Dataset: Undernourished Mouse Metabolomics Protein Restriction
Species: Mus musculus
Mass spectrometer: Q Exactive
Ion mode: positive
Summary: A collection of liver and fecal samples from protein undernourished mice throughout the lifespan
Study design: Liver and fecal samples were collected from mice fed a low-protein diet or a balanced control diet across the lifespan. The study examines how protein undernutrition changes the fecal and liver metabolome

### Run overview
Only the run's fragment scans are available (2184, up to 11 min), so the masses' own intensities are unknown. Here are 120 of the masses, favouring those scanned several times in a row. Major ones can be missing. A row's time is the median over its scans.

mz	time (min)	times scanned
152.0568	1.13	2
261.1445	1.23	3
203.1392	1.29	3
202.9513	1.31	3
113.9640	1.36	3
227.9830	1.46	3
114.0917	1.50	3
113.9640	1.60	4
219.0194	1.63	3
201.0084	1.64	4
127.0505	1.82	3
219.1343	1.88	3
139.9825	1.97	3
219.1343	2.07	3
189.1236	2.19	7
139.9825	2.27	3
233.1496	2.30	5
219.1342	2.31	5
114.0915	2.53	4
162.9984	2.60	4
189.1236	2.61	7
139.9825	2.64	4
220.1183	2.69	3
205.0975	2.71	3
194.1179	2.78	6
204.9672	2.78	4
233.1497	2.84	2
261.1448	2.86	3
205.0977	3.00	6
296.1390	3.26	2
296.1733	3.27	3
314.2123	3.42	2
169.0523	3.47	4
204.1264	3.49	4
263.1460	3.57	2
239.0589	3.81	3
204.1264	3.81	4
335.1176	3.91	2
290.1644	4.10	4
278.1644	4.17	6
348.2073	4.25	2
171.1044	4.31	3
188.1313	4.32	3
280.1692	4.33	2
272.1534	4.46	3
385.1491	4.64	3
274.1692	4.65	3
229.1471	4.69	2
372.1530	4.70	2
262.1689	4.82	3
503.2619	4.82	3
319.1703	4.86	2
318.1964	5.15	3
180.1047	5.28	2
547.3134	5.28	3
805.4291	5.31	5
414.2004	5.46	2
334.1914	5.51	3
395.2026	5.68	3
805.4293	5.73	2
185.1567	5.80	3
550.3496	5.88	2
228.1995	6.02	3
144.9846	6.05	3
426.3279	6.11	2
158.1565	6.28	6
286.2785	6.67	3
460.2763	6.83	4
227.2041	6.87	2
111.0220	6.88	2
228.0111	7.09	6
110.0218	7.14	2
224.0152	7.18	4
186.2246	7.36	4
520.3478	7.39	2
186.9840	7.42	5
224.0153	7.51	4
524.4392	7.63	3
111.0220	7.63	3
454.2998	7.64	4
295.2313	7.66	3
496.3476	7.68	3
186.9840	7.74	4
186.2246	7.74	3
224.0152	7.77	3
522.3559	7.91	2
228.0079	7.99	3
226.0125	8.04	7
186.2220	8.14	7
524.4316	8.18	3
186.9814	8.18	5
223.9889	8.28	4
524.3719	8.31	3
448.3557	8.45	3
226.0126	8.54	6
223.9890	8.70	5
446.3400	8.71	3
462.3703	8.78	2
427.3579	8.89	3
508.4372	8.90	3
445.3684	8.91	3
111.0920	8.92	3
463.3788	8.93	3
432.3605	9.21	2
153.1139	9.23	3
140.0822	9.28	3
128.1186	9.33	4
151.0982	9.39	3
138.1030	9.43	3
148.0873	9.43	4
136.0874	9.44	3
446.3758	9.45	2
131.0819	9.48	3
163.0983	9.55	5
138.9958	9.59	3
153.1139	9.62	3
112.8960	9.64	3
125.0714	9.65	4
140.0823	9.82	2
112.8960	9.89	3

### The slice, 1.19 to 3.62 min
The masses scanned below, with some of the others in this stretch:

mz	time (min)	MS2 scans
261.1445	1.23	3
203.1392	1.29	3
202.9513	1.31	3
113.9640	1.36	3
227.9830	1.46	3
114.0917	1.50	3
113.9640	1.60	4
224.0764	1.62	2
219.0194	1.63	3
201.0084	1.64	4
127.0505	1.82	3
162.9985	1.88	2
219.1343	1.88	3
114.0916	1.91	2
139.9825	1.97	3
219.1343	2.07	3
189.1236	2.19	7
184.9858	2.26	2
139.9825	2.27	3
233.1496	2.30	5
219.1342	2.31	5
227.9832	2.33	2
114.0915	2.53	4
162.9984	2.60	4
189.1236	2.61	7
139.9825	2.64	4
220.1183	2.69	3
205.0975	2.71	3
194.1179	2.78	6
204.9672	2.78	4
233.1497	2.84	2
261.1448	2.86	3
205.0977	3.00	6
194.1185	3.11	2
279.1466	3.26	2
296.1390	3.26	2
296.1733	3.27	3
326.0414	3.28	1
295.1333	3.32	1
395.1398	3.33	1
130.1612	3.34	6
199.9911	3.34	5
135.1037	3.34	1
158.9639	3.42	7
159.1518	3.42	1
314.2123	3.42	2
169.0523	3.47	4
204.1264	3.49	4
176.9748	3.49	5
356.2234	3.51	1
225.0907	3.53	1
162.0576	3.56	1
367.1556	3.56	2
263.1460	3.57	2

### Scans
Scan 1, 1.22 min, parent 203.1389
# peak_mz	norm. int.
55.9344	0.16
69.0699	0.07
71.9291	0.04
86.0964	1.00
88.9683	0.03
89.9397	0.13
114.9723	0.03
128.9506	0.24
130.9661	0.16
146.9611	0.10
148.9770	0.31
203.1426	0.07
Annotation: C9H19N2O3+; most likely C9H18N2O3 as [M+H]+. No structure assigned. Some main peaks are unassigned, so the spectrum may be mixed.

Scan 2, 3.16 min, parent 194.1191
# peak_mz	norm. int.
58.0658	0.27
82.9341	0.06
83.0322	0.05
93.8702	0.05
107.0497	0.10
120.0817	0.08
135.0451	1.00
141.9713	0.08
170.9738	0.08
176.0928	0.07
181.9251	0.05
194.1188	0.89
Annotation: Tentatively (4-carboxyphenyl)methyl-trimethylazanium, C[N+](C)(C)Cc1ccc(C(=O)O)cc1 or a related isomer (C11H16NO2, [M]+). Estimated probability 0.52.
Ranked candidates for C11H16NO2 [M]+: (4-carboxyphenyl)methyl-trimethylazanium, C[N+](C)(C)Cc1ccc(C(=O)O)cc1 49%; (3-carboxyphenyl)methyl-trimethylazanium, C[N+](C)(C)Cc1cccc(C(=O)O)c1 6%; something else 45%
Annotated peaks: 58.0658: C3H8N+; 107.0497: C7H7O+; 120.0817: C8H10N+; 135.0451: C8H7O2+; 194.1188: C11H16NO2+ precursor

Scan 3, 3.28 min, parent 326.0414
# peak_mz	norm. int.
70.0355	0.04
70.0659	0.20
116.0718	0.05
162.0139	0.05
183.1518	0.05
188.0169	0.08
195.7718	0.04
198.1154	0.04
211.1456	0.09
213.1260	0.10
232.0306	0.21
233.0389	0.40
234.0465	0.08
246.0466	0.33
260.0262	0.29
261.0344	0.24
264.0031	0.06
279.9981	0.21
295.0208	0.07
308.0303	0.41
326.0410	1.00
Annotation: C16H9FN3O2S+ fits the precursor's mass; [M+H]+ of C16H8FN3O2S. Structure not assigned.

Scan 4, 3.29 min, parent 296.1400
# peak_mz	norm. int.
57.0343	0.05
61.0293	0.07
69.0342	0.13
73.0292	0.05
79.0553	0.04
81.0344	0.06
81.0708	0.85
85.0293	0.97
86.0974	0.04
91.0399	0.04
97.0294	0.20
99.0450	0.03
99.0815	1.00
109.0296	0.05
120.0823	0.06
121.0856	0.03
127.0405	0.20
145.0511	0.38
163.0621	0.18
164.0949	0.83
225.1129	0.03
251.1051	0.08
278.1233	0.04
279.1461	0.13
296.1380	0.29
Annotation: Formula candidates: C17H18N3O2+ 0.88. The first would be C17H17N3O2 as [M+H]+. If C17H18N3O2+: peaks explained: 99.0815 C6H11O+, 97.0294 C5H5O2+, 85.0293 C4H5O2+, 81.0708 C6H9+, 81.0344 C5H5O+, 73.0292 C3H5O2+, 69.0342 C4H5O+, 61.0293 C2H5O2+, 57.0343 C3H5O+.

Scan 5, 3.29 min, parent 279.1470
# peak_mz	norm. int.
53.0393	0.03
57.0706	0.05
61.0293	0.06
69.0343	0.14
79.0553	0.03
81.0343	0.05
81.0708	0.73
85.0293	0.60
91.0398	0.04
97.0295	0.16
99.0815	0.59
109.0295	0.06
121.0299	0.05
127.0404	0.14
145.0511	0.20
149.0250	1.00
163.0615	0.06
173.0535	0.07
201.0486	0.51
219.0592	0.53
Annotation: Low-mass fragments fit 99.0815 C6H11O+, 85.0293 C4H5O2+, 81.0708 C6H9+, 69.0343 C4H5O+, 61.0293 C2H5O2+.

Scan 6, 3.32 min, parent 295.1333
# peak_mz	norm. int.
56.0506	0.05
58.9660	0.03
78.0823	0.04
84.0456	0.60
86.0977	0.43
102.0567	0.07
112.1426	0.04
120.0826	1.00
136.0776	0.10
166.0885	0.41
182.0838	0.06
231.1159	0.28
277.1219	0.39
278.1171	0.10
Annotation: Losses from the precursor: H2O to 277.1219, CH2O2 + H2O to 231.1159.

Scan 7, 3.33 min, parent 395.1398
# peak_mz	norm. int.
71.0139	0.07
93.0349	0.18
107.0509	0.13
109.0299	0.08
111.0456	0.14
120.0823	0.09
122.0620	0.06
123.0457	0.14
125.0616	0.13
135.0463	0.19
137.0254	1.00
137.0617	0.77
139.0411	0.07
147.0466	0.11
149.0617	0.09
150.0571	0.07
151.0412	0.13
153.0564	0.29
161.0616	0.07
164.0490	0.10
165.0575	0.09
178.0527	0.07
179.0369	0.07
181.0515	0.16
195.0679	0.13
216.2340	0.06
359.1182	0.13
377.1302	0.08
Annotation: Losses from the precursor: 2 H2O to 359.1182. Formula candidates: C22H20FN2O4+ 0.10.

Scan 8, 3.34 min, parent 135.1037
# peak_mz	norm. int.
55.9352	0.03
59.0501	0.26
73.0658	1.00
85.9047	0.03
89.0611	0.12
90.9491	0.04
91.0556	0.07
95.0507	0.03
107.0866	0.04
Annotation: Losses from the precursor: C2H6O to 89.0611. Low-mass fragments fit 73.0658 C4H9O+, 59.0501 C3H7O+.

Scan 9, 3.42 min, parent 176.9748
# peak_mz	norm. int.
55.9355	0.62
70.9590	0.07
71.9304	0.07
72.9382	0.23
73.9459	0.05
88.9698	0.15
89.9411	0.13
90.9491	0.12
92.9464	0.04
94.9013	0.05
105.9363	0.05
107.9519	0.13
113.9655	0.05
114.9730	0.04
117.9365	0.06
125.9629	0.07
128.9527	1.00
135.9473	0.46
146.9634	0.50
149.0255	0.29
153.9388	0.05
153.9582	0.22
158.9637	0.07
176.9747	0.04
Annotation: Likely inorganic or metal-containing ion. Estimated probability 0.80.

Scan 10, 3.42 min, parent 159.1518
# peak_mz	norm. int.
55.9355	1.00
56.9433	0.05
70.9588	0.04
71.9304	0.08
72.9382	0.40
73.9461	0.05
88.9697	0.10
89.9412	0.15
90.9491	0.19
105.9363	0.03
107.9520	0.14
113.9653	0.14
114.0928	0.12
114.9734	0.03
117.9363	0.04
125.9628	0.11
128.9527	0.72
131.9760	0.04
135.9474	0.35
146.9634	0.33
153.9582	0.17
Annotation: Likely inorganic or metal-containing ion. Estimated probability 0.80.

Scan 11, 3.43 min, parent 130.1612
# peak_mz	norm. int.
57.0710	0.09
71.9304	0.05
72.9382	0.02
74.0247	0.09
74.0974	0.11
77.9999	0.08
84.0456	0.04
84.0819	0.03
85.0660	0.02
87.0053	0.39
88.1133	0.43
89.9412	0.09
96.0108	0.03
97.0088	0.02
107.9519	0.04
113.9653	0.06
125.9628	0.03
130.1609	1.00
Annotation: Losses from the precursor: C3H6 to 88.1133, C4H8 to 74.0974. Low-mass fragments fit 74.0974 C4H12N+.

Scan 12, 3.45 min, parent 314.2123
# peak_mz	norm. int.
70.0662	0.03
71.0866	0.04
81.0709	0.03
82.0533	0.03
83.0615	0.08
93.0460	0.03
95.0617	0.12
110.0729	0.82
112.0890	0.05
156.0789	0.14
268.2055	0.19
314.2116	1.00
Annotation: Losses from the precursor: CH2O2 to 268.2055. Formula candidates: C20H28NO2+ 0.91. The first would be C20H27NO2 as [M+H]+.

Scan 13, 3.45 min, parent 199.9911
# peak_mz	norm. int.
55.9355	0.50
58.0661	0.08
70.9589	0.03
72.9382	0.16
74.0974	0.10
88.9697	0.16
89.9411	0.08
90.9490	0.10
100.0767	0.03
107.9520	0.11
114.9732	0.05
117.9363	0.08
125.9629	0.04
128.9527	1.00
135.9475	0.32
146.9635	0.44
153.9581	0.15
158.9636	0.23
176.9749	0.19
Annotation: Likely inorganic or metal-containing ion. Estimated probability 0.80.

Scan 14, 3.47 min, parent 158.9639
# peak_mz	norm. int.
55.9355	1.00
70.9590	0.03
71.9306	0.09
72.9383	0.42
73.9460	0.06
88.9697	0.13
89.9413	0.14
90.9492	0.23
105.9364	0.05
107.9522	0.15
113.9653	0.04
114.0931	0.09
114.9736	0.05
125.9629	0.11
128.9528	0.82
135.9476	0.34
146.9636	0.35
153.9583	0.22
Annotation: Likely salt cluster ion. Estimated probability 0.80.

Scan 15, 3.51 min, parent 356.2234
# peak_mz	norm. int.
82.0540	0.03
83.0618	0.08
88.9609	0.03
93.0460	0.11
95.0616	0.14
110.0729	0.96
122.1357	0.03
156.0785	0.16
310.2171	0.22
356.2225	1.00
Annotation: Losses from the precursor: CH2O2 to 310.2171. Formula candidates: C22H30NO3+ 0.71. The first would be C22H29NO3 as [M+H]+.

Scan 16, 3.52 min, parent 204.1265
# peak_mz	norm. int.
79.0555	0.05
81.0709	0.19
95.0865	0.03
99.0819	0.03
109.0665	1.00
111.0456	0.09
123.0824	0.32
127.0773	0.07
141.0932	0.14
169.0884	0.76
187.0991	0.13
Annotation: Losses from the precursor: NH3 to 187.0991, H2O + NH3 to 169.0884. Low-mass fragments fit 81.0709 C6H9+.

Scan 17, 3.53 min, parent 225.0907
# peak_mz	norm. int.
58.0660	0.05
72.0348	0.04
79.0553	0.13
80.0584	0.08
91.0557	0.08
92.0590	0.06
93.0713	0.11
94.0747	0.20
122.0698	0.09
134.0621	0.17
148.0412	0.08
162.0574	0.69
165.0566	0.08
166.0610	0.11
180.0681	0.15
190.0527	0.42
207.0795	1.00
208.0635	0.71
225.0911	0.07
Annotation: Tentative composition C7H17N2O4S+. Another ion of the same compound would help confirm this. Estimated probability 0.54.
Annotated peaks: 58.0660: C3H8N+; 180.0681: C6H14NO3S+; 190.0527: C7H12NO3S+; 207.0795: C7H15N2O3S+; 208.0635: C7H14NO4S+; 225.0911: C7H17N2O4S+ precursor

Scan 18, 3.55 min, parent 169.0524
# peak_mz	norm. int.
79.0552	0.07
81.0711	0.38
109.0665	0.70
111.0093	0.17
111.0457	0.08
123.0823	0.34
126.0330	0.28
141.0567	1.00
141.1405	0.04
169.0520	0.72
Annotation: Losses from the precursor: CO to 141.0567. Low-mass fragments fit 79.0552 C6H7+.

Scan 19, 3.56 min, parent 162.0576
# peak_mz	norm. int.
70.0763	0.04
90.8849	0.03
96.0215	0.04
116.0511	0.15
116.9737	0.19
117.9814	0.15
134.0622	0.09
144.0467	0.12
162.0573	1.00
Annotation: Tentative composition C6H12NO2S+. This scan alone may not settle the call.

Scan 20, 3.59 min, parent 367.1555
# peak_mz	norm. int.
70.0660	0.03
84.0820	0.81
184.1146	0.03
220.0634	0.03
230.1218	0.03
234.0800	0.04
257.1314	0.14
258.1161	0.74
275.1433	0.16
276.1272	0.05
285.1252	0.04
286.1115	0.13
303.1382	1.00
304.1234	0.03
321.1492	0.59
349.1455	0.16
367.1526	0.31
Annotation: Losses from the precursor: H2O to 349.1455, CH2O2 to 321.1492, CH2O2 + H2O to 303.1382.

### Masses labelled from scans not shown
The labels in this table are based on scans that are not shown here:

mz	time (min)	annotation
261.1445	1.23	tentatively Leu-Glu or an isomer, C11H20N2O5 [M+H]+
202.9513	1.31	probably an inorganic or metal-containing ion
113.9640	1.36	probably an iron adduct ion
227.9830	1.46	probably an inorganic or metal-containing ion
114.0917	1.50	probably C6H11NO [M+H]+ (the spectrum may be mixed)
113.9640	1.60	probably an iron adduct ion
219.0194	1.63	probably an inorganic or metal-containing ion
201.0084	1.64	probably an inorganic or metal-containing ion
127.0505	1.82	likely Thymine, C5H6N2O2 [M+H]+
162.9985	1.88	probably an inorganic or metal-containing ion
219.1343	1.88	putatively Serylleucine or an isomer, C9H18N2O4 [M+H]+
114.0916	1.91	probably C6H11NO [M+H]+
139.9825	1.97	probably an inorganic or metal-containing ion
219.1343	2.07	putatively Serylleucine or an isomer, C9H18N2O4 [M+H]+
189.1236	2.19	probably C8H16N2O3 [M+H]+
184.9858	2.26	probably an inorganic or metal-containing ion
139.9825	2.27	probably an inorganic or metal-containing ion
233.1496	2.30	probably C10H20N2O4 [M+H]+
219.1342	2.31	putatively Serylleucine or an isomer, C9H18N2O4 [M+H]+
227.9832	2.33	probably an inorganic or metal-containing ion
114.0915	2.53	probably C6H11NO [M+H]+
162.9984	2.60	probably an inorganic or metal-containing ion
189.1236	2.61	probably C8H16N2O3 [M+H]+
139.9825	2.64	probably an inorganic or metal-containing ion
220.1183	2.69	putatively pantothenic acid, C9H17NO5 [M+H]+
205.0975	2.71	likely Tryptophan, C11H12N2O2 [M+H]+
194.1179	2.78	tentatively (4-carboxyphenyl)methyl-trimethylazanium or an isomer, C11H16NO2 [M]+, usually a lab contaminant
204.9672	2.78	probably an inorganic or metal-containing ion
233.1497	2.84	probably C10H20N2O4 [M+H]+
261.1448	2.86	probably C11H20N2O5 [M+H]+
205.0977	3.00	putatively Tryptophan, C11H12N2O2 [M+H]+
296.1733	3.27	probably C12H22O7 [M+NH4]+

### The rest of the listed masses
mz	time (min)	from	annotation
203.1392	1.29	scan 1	probably C9H18N2O3 [M+H]+ (the spectrum may be mixed)
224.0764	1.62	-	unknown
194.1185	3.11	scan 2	tentatively (4-carboxyphenyl)methyl-trimethylazanium or an isomer, C11H16NO2 [M]+, usually a lab contaminant
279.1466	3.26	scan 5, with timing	probably [M+H]+ of the molecule that gives 296.1733 (C12H22O7)
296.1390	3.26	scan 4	unknown
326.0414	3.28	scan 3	probably C16H8FN3O2S [M+H]+
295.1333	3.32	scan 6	unknown
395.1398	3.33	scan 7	unknown
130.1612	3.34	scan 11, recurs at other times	unknown (perhaps background, or a peak's tail)
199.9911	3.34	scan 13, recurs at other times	probably an inorganic or metal-containing ion (perhaps background, or a peak's tail)
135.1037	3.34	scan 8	unknown
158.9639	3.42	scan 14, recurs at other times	probably a salt cluster ion (perhaps background, or a peak's tail)
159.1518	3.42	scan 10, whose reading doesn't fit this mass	unknown
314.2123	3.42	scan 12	unknown
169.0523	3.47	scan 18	unknown
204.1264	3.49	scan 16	unknown
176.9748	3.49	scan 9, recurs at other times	probably an inorganic or metal-containing ion (perhaps background, or a peak's tail)
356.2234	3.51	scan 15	unknown
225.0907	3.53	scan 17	tentatively C7H17N2O4S+
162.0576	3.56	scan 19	tentatively C6H12NO2S+
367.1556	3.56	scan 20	unknown
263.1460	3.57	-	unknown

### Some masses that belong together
- At 3.27 min, 2 masses probably come from one molecule, C12H22O7: 296.1733 [M+NH4]+ and 279.1466 [M+H]+.